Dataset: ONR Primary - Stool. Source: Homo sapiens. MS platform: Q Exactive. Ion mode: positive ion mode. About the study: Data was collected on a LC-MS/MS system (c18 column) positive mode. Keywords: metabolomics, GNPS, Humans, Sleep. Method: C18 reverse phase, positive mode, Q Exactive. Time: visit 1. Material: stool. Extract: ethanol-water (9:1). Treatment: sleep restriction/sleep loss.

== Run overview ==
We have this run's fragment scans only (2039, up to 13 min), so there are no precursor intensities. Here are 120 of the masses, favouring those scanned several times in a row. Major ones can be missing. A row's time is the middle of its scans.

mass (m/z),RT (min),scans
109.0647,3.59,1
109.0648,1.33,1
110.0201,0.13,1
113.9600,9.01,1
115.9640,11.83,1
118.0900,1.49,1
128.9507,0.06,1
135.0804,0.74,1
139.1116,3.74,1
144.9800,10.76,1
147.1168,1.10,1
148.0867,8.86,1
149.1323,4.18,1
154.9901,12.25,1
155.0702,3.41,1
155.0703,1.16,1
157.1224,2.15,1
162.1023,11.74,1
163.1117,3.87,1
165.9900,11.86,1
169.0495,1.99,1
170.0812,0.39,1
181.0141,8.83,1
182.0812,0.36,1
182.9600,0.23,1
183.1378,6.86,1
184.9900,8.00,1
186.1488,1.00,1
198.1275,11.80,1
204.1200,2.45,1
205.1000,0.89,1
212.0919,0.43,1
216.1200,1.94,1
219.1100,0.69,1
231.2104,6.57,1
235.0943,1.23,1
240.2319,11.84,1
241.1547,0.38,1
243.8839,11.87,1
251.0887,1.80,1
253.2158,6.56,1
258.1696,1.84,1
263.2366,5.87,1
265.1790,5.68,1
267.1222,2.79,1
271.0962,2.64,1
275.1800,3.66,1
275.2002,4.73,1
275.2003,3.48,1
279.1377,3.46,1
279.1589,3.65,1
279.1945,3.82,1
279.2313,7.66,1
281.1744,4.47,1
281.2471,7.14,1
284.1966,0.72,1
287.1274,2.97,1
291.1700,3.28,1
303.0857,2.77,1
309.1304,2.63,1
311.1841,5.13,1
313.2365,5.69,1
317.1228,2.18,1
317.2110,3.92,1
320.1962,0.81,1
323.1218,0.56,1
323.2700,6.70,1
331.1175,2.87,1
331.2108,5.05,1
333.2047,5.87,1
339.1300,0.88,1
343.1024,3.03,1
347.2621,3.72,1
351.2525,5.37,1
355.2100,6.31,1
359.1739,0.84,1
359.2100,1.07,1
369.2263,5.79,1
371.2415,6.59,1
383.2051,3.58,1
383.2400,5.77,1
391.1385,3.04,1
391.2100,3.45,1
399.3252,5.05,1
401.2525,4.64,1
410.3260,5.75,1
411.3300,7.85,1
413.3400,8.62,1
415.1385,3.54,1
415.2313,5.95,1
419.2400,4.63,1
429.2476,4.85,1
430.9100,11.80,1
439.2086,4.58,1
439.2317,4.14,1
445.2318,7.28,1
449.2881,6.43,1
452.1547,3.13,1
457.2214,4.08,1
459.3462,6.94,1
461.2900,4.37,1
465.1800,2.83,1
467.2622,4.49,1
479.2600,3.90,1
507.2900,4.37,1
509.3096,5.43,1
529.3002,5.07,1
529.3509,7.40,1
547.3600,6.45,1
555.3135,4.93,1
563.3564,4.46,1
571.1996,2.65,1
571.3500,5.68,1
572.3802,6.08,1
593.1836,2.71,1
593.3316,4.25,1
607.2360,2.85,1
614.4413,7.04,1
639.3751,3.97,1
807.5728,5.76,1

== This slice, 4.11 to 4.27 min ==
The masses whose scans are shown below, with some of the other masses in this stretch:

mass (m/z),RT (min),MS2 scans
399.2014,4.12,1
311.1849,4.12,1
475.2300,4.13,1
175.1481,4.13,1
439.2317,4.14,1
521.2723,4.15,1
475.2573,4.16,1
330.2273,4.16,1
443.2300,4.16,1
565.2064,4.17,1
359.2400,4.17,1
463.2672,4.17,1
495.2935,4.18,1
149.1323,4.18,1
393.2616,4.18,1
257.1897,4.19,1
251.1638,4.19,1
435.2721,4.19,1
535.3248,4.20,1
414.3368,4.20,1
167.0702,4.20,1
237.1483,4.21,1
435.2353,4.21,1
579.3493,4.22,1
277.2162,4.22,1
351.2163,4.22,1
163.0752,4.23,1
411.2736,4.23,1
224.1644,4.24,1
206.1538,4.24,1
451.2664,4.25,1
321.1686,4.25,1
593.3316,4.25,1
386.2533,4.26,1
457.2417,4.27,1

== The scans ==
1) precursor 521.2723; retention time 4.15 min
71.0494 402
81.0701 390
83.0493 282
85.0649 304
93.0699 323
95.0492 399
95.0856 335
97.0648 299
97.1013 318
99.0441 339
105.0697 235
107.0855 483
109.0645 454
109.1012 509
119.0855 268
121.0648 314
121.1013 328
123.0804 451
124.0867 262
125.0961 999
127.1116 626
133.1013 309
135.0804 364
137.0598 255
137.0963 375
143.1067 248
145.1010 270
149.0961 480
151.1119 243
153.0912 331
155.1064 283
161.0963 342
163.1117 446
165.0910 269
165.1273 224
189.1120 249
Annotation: Tentative composition C26H42NaO9+. The call may need more than this one scan. Confidence 0.59.
Assigned peaks:
m/z 71.0494 C4H7O+
m/z 81.0701 C6H9+
m/z 83.0493 C5H7O+
m/z 85.0649 C5H9O+
m/z 93.0699 C7H9+
m/z 95.0492 C6H7O+
m/z 95.0856 C7H11+
m/z 97.0648 C6H9O+
m/z 97.1013 C7H13+
m/z 99.0441 C5H7O2+
m/z 105.0697 C8H9+
m/z 107.0855 C8H11+
m/z 109.0645 C7H9O+
m/z 109.1012 C8H13+
m/z 119.0855 C9H11+
m/z 121.0648 C8H9O+
m/z 127.1116 C8H15O+
m/z 137.0598 C8H9O2+
m/z 137.0963 C9H13O+
m/z 143.1067 C8H15O2+
m/z 145.1010 C11H13+
m/z 151.1119 C10H15O+
m/z 153.0912 C9H13O2+
m/z 155.1064 C9H15O2+
m/z 161.0963 C11H13O+
m/z 163.1117 C11H15O+
m/z 165.0910 C10H13O2+
m/z 165.1273 C11H17O+
m/z 189.1120 C9H17O4+

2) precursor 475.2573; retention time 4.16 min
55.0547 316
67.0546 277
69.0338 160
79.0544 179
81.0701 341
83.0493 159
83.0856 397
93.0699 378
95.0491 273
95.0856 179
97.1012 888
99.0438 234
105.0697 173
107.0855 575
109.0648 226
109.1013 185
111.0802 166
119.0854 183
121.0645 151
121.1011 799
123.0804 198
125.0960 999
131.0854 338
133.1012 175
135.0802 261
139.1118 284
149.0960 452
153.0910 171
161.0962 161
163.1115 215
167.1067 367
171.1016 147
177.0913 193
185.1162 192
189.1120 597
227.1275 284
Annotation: Fragments with one fitting formula: 171.1016 C9H15O3+, 139.1118 C9H15O+, 131.0854 C10H11+, 119.0854 C9H11+, 109.1013 C8H13+, 109.0648 C7H9O+, 107.0855 C8H11+, 105.0697 C8H9+, 99.0438 C5H7O2+, 97.1012 C7H13+, 95.0856 C7H11+, 95.0491 C6H7O+, 93.0699 C7H9+, 83.0856 C6H11+, 83.0493 C5H7O+, 81.0701 C6H9+, 79.0544 C6H7+, 69.0338 C4H5O+, 67.0546 C5H7+, 55.0547 C4H7+. No confident formula. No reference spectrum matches.

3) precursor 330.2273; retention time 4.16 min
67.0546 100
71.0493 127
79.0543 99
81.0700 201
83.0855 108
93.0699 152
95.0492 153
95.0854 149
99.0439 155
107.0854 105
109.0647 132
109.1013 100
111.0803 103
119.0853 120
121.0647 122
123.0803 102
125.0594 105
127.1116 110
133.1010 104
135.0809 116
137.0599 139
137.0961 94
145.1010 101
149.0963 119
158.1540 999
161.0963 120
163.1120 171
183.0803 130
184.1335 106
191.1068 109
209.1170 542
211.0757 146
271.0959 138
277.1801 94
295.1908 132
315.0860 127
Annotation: Tentative composition C17H32NO5+. Confidence 0.79.
Assigned peaks:
m/z 67.0546 C5H7+
m/z 71.0493 C4H7O+
m/z 79.0543 C6H7+
m/z 81.0700 C6H9+
m/z 83.0855 C6H11+
m/z 93.0699 C7H9+
m/z 95.0492 C6H7O+
m/z 95.0854 C7H11+
m/z 99.0439 C5H7O2+
m/z 107.0854 C8H11+
m/z 109.0647 C7H9O+
m/z 109.1013 C8H13+
m/z 111.0803 C7H11O+
m/z 119.0853 C9H11+
m/z 121.0647 C8H9O+
m/z 125.0594 C7H9O2+
m/z 127.1116 C8H15O+
m/z 137.0599 C8H9O2+
m/z 137.0961 C9H13O+
m/z 145.1010 C11H13+
m/z 158.1540 C9H20NO+
m/z 161.0963 C11H13O+
m/z 163.1120 C11H15O+
m/z 184.1335 C10H18NO2+
m/z 277.1801 C17H25O3+ (2 H2O + NH3 lost)
m/z 295.1908 C17H27O4+ (H2O + NH3 lost)

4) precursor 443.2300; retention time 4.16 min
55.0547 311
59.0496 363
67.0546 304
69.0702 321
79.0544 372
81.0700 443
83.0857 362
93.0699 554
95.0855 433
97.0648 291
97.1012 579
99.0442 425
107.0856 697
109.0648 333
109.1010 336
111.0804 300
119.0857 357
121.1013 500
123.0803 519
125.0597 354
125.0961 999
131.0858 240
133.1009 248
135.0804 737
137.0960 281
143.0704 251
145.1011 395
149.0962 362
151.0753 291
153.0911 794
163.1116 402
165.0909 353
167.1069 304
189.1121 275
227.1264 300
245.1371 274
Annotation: Fragments with one fitting formula: 163.1116 C11H15O+, 145.1011 C11H13+, 143.0704 C7H11O3+, 137.0960 C9H13O+, 131.0858 C10H11+, 125.0597 C7H9O2+, 119.0857 C9H11+, 111.0804 C7H11O+, 109.1010 C8H13+, 109.0648 C7H9O+, 107.0856 C8H11+, 99.0442 C5H7O2+, 97.1012 C7H13+, 97.0648 C6H9O+, 95.0855 C7H11+, 93.0699 C7H9+, 83.0857 C6H11+, 81.0700 C6H9+, 79.0544 C6H7+, 69.0702 C5H9+, 67.0546 C5H7+, 59.0496 C3H7O+, 55.0547 C4H7+. Tentative formulas, best first: C26H32N2NaO3+, score 0.09. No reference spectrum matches.

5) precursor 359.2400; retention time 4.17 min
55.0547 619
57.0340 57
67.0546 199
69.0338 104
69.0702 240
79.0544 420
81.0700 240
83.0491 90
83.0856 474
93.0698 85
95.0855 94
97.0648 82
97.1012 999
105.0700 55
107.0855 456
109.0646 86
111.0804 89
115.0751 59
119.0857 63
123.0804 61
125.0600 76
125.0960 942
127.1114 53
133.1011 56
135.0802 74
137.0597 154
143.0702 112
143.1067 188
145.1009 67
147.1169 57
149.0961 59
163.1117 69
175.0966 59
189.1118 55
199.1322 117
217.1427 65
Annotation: Fragments with one fitting formula: 163.1117 C11H15O+, 147.1169 C11H15+, 145.1009 C11H13+, 143.1067 C8H15O2+, 143.0702 C7H11O3+, 125.0600 C7H9O2+, 119.0857 C9H11+, 115.0751 C6H11O2+, 111.0804 C7H11O+, 109.0646 C7H9O+, 107.0855 C8H11+, 105.0700 C8H9+, 97.1012 C7H13+, 97.0648 C6H9O+, 95.0855 C7H11+, 93.0698 C7H9+, 83.0856 C6H11+, 83.0491 C5H7O+, 81.0700 C6H9+, 79.0544 C6H7+, 69.0702 C5H9+, 69.0338 C4H5O+, 67.0546 C5H7+, 57.0340 C3H5O+, 55.0547 C4H7+. Tentative formulas, best first: C17H36NaO6+, score 0.09. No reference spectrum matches.

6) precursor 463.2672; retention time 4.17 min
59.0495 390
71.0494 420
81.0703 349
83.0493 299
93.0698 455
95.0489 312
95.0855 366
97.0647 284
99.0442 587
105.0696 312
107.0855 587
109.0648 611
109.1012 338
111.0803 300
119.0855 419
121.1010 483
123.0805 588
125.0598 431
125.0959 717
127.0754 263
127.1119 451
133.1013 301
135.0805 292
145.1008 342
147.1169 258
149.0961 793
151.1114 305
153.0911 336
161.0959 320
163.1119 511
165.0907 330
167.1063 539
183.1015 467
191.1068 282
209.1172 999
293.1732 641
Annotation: Fragments with one fitting formula: 163.1119 C11H15O+, 147.1169 C11H15+, 145.1008 C11H13+, 127.1119 C8H15O+, 127.0754 C7H11O2+, 125.0598 C7H9O2+, 119.0855 C9H11+, 111.0803 C7H11O+, 109.1012 C8H13+, 109.0648 C7H9O+, 107.0855 C8H11+, 105.0696 C8H9+, 99.0442 C5H7O2+, 97.0647 C6H9O+, 95.0855 C7H11+, 95.0489 C6H7O+, 93.0698 C7H9+, 83.0493 C5H7O+, 81.0703 C6H9+, 71.0494 C4H7O+, 59.0495 C3H7O+. Tentative formulas, best first: C26H39O7+, score 0.29. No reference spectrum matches. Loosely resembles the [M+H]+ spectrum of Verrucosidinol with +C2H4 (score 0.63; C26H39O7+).

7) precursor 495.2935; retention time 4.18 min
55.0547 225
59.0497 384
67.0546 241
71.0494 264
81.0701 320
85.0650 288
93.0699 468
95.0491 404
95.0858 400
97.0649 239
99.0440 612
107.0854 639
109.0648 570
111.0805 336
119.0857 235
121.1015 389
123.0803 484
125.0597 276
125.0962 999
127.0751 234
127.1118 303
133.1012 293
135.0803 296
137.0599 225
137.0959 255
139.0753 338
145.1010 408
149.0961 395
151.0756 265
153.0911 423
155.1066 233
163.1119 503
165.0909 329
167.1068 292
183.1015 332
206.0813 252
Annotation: Fragments with one fitting formula: 163.1119 C11H15O+, 155.1066 C9H15O2+, 145.1010 C11H13+, 137.0959 C9H13O+, 127.1118 C8H15O+, 125.0597 C7H9O2+, 119.0857 C9H11+, 111.0805 C7H11O+, 109.0648 C7H9O+, 107.0854 C8H11+, 99.0440 C5H7O2+, 97.0649 C6H9O+, 95.0858 C7H11+, 95.0491 C6H7O+, 93.0699 C7H9+, 85.0650 C5H9O+, 81.0701 C6H9+, 71.0494 C4H7O+, 67.0546 C5H7+, 59.0497 C3H7O+, 55.0547 C4H7+. Tentative formulas, best first: C27H43O8+, score 0.41. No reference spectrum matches.

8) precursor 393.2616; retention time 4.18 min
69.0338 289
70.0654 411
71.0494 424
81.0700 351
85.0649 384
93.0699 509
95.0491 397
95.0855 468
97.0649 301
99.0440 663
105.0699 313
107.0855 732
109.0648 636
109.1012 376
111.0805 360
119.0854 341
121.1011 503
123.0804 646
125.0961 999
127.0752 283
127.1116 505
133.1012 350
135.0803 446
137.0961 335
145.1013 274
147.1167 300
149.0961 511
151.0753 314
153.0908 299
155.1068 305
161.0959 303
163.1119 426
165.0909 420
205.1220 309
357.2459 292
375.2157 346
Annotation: Fragments with one fitting formula: 163.1119 C11H15O+, 155.1068 C9H15O2+, 147.1167 C11H15+, 145.1013 C11H13+, 137.0961 C9H13O+, 127.1116 C8H15O+, 127.0752 C7H11O2+, 119.0854 C9H11+, 111.0805 C7H11O+, 109.1012 C8H13+, 109.0648 C7H9O+, 107.0855 C8H11+, 105.0699 C8H9+, 99.0440 C5H7O2+, 97.0649 C6H9O+, 95.0855 C7H11+, 95.0491 C6H7O+, 93.0699 C7H9+, 85.0649 C5H9O+, 81.0700 C6H9+, 71.0494 C4H7O+, 70.0654 C4H8N+, 69.0338 C4H5O+. Commonly read as 70.0654 (proline immonium), though other structures fit. No confident formula. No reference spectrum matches.

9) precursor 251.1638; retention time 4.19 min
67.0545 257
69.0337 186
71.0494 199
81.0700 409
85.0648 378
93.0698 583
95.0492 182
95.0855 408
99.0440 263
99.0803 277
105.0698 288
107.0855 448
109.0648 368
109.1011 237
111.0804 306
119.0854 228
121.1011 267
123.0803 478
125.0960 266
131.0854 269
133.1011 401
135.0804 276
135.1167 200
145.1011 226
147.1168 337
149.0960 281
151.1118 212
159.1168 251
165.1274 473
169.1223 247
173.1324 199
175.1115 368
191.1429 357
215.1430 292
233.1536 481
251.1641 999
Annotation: Ion C15H23O3+, likely [M+H]+ of C15H22O3; structure open. A better scan would help confirm this. Confidence 0.93.
Candidates for C15H22O3 [M+H]+, with the chance of each:
0.36 2-cis,4-trans-xanthoxin, CC(C=CC12OC1(C)CC(O)CC2(C)C)=CC=O
0.64 something else
Assigned peaks:
m/z 67.0545 C5H7+
m/z 69.0337 C4H5O+
m/z 71.0494 C4H7O+
m/z 81.0700 C6H9+
m/z 85.0648 C5H9O+
m/z 93.0698 C7H9+
m/z 95.0492 C6H7O+
m/z 95.0855 C7H11+
m/z 99.0440 C5H7O2+
m/z 99.0803 C6H11O+
m/z 105.0698 C8H9+
m/z 107.0855 C8H11+
m/z 109.0648 C7H9O+
m/z 109.1011 C8H13+
m/z 111.0804 C7H11O+
m/z 119.0854 C9H11+
m/z 131.0854 C10H11+
m/z 135.1167 C10H15+
m/z 145.1011 C11H13+
m/z 147.1168 C11H15+
m/z 151.1118 C10H15O+
m/z 159.1168 C12H15+ (C3H8O3 lost)
m/z 165.1274 C11H17O+ (C4H6O2 lost)
m/z 169.1223 C10H17O2+ (C5H6O lost)
m/z 173.1324 C13H17+ (C2H6O3 lost)
m/z 175.1115 C12H15O+ (C3H8O2 lost)
m/z 191.1429 C13H19O+ (C2H4O2 lost)
m/z 215.1430 C15H19O+ (2 H2O lost)
m/z 233.1536 C15H21O2+ (H2O lost)
m/z 251.1641 C15H23O3+ precursor

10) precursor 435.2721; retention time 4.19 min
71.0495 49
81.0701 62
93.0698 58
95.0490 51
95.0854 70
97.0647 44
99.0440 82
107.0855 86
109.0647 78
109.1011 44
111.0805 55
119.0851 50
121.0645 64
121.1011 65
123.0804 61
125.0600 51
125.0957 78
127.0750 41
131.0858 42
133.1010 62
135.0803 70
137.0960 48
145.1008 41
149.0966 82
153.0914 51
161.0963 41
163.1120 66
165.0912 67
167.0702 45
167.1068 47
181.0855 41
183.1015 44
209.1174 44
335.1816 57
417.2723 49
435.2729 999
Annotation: Composition C25H39O6+; not identified further. Confidence 0.99.
Assigned peaks:
m/z 71.0495 C4H7O+
m/z 81.0701 C6H9+
m/z 93.0698 C7H9+
m/z 95.0490 C6H7O+
m/z 95.0854 C7H11+
m/z 97.0647 C6H9O+
m/z 99.0440 C5H7O2+
m/z 107.0855 C8H11+
m/z 109.0647 C7H9O+
m/z 109.1011 C8H13+
m/z 111.0805 C7H11O+
m/z 119.0851 C9H11+
m/z 121.0645 C8H9O+
m/z 125.0600 C7H9O2+
m/z 127.0750 C7H11O2+
m/z 131.0858 C10H11+
m/z 137.0960 C9H13O+
m/z 145.1008 C11H13+
m/z 153.0914 C9H13O2+
m/z 161.0963 C11H13O+
m/z 163.1120 C11H15O+
m/z 165.0912 C10H13O2+
m/z 167.0702 C9H11O3+
m/z 167.1068 C10H15O2+
m/z 181.0855 C10H13O3+
m/z 183.1015 C10H15O3+
m/z 209.1174 C12H17O3+
m/z 435.2729 C25H39O6+ precursor

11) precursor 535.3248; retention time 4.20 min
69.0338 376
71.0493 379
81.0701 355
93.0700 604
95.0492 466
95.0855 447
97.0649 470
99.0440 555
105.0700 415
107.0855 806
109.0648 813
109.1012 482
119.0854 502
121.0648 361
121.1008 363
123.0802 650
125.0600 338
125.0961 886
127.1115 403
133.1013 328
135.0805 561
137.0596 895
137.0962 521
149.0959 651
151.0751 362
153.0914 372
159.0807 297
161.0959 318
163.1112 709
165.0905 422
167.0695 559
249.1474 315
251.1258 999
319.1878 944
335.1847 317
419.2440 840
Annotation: Tentative composition C28H48NaO8+. A better scan would help confirm this. Confidence 0.71.
Assigned peaks:
m/z 69.0338 C4H5O+
m/z 71.0493 C4H7O+
m/z 81.0701 C6H9+
m/z 93.0700 C7H9+
m/z 95.0492 C6H7O+
m/z 95.0855 C7H11+
m/z 97.0649 C6H9O+
m/z 99.0440 C5H7O2+
m/z 105.0700 C8H9+
m/z 107.0855 C8H11+
m/z 109.0648 C7H9O+
m/z 109.1012 C8H13+
m/z 119.0854 C9H11+
m/z 121.0648 C8H9O+
m/z 125.0600 C7H9O2+
m/z 127.1115 C8H15O+
m/z 137.0596 C8H9O2+
m/z 137.0962 C9H13O+
m/z 151.0751 C9H11O2+
m/z 153.0914 C9H13O2+
m/z 159.0807 C11H11O+
m/z 161.0959 C11H13O+
m/z 163.1112 C11H15O+
m/z 165.0905 C10H13O2+
m/z 167.0695 C9H11O3+
m/z 249.1474 C15H21O3+
m/z 251.1258 C12H20NaO4+
m/z 319.1878 C17H28NaO4+
m/z 335.1847 C19H27O5+

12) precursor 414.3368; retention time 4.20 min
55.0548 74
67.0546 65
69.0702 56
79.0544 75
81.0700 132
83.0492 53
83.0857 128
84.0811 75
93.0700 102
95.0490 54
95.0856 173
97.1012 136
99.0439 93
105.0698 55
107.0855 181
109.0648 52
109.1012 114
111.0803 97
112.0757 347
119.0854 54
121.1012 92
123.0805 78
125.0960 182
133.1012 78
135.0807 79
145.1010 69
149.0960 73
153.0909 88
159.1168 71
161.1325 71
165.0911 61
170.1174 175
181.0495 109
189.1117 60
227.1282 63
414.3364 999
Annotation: Ion C27H44NO2+, likely [M+H]+ of C27H43NO2; structure open. A better scan would help confirm this. Confidence 0.71.
Candidates for C27H43NO2 [M+H]+, with the chance of each:
0.09 CC1C=CC2(NC1)OC1CC3C4CCC5CC(O)CCC5(C)C4CCC3(C)C1C2C (in silico)
0.05 CC1CNC2=C(C1)OC1CC3C4CCC5CC(O)CCC5(C)C4CCC3(C)C1C2C
0.04 CC1CN=C(C(C)C2CCC3C4CCC5CC(O)CCC5(C)C4CCC23C)C(=O)C1
0.82 something else
Assigned peaks:
m/z 55.0548 C4H7+
m/z 67.0546 C5H7+
m/z 69.0702 C5H9+
m/z 79.0544 C6H7+
m/z 81.0700 C6H9+
m/z 83.0492 C5H7O+
m/z 83.0857 C6H11+
m/z 84.0811 C5H10N+
m/z 93.0700 C7H9+
m/z 95.0490 C6H7O+
m/z 95.0856 C7H11+
m/z 97.1012 C7H13+
m/z 99.0439 C5H7O2+
m/z 105.0698 C8H9+
m/z 107.0855 C8H11+
m/z 109.0648 C7H9O+
m/z 109.1012 C8H13+
m/z 111.0803 C7H11O+
m/z 112.0757 C6H10NO+
m/z 119.0854 C9H11+
m/z 145.1010 C11H13+
m/z 153.0909 C9H13O2+
m/z 159.1168 C12H15+
m/z 161.1325 C12H17+
m/z 165.0911 C10H13O2+
m/z 170.1174 C9H16NO2+
m/z 414.3364 C27H44NO2+ precursor

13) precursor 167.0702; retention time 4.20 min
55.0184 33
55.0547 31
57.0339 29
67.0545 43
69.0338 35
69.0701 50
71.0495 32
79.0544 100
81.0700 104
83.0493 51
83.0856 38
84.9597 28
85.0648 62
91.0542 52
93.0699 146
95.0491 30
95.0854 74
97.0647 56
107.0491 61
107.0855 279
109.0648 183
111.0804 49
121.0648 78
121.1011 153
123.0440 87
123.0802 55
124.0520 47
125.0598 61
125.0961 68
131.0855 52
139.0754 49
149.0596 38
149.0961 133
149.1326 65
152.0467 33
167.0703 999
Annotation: Ion C9H11O3+, likely [M+H]+ of C9H10O3; structure open. Confidence 0.83.
Assigned peaks:
m/z 55.0184 C3H3O+
m/z 55.0547 C4H7+
m/z 57.0339 C3H5O+
m/z 67.0545 C5H7+
m/z 69.0338 C4H5O+ (C5H6O2 lost)
m/z 69.0701 C5H9+ (C4H2O3 lost)
m/z 71.0495 C4H7O+ (C5H4O2 lost)
m/z 79.0544 C6H7+ (C3H4O3 lost)
m/z 81.0700 C6H9+ (C3H2O3 lost)
m/z 83.0493 C5H7O+ (C4H4O2 lost)
m/z 83.0856 C6H11+ (C3O3 lost)
m/z 85.0648 C5H9O+ (C4H2O2 lost)
m/z 91.0542 C7H7+ (C2H4O3 lost)
m/z 93.0699 C7H9+ (C2H2O3 lost)
m/z 95.0491 C6H7O+ (C3H4O2 lost)
m/z 95.0854 C7H11+ (C2O3 lost)
m/z 97.0647 C6H9O+ (C3H2O2 lost)
m/z 107.0491 C7H7O+ (C2H4O2 lost)
m/z 109.0648 C7H9O+ (C2H2O2 lost)
m/z 111.0804 C7H11O+ (C2O2 lost)
m/z 121.0648 C8H9O+ (CH2O2 lost)
m/z 123.0440 C7H7O2+ (C2H4O lost)
m/z 124.0520 C7H8O2+•
m/z 125.0598 C7H9O2+ (C2H2O lost)
m/z 139.0754 C8H11O2+ (CO lost)
m/z 149.0596 C9H9O2+ (H2O lost)
m/z 152.0467 C8H8O3+•
m/z 167.0703 C9H11O3+ precursor

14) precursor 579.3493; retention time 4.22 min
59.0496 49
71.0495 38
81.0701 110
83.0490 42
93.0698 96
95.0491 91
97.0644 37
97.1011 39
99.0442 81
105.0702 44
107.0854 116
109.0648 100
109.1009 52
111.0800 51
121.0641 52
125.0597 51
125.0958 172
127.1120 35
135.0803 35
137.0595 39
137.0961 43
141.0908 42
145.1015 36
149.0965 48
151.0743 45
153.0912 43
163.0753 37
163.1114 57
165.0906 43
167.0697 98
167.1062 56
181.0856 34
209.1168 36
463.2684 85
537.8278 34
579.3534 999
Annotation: Fragments with one fitting formula: 145.1015 C11H13+, 137.0961 C9H13O+, 127.1120 C8H15O+, 125.0597 C7H9O2+, 109.1009 C8H13+, 109.0648 C7H9O+, 107.0854 C8H11+, 105.0702 C8H9+, 99.0442 C5H7O2+, 97.1011 C7H13+, 95.0491 C6H7O+, 93.0698 C7H9+, 83.0490 C5H7O+, 81.0701 C6H9+, 71.0495 C4H7O+, 59.0496 C3H7O+. Tentative formulas, best first: C30H52NaO9+, score 0.08. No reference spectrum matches.

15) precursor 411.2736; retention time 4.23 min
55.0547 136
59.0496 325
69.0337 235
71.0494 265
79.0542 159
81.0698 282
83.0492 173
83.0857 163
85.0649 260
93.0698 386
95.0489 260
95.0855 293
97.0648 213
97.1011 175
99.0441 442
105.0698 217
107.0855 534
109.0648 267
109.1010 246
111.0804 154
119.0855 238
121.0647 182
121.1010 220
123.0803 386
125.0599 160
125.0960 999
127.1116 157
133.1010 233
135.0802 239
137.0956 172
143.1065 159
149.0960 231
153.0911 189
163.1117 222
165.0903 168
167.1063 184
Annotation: Ion C23H39O6+, likely [M+H]+ of C23H38O6; structure open. Confidence 0.88.
Assigned peaks:
m/z 55.0547 C4H7+
m/z 59.0496 C3H7O+
m/z 69.0337 C4H5O+
m/z 71.0494 C4H7O+
m/z 79.0542 C6H7+
m/z 81.0698 C6H9+
m/z 83.0492 C5H7O+
m/z 83.0857 C6H11+
m/z 85.0649 C5H9O+
m/z 93.0698 C7H9+
m/z 95.0489 C6H7O+
m/z 95.0855 C7H11+
m/z 97.0648 C6H9O+
m/z 97.1011 C7H13+
m/z 99.0441 C5H7O2+
m/z 105.0698 C8H9+
m/z 107.0855 C8H11+
m/z 109.0648 C7H9O+
m/z 109.1010 C8H13+
m/z 111.0804 C7H11O+
m/z 119.0855 C9H11+
m/z 121.0647 C8H9O+
m/z 125.0599 C7H9O2+
m/z 127.1116 C8H15O+
m/z 137.0956 C9H13O+
m/z 143.1065 C8H15O2+
m/z 153.0911 C9H13O2+
m/z 163.1117 C11H15O+
m/z 165.0903 C10H13O2+
m/z 167.1063 C10H15O2+

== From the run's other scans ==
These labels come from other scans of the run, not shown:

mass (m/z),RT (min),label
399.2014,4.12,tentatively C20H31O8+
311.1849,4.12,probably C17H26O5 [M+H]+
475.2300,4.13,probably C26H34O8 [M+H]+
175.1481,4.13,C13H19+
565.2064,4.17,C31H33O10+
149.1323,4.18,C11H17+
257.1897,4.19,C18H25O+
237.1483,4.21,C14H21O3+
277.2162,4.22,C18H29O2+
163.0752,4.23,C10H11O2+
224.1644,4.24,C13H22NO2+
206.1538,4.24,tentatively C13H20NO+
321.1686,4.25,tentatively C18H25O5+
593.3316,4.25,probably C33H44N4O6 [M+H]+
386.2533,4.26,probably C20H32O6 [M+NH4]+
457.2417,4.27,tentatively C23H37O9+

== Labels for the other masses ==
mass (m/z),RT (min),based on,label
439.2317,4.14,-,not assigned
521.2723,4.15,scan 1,tentatively C26H42NaO9+
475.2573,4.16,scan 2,not assigned
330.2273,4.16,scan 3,tentatively C17H32NO5+
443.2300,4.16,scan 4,not assigned
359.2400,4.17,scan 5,not assigned
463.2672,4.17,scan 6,not assigned
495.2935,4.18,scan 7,not assigned
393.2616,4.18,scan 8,not assigned
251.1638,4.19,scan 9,probably C15H22O3 [M+H]+
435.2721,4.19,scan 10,C25H39O6+
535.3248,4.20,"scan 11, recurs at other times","tentatively C28H48NaO8+ (perhaps background, or a peak's tail)"
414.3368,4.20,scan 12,probably C27H43NO2 [M+H]+
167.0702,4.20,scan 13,probably C9H10O3 [M+H]+
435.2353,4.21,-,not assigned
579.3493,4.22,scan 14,not assigned
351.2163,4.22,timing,probably [M+H-H2O]+ of the molecule that gives 386.2533 (C20H32O6)
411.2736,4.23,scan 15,probably C23H38O6 [M+H]+
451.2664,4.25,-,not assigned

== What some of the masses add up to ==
- At 4.26 min, 2 masses probably come from one molecule, C20H32O6: 386.2533 [M+NH4]+ and 351.2163 [M+H-H2O]+.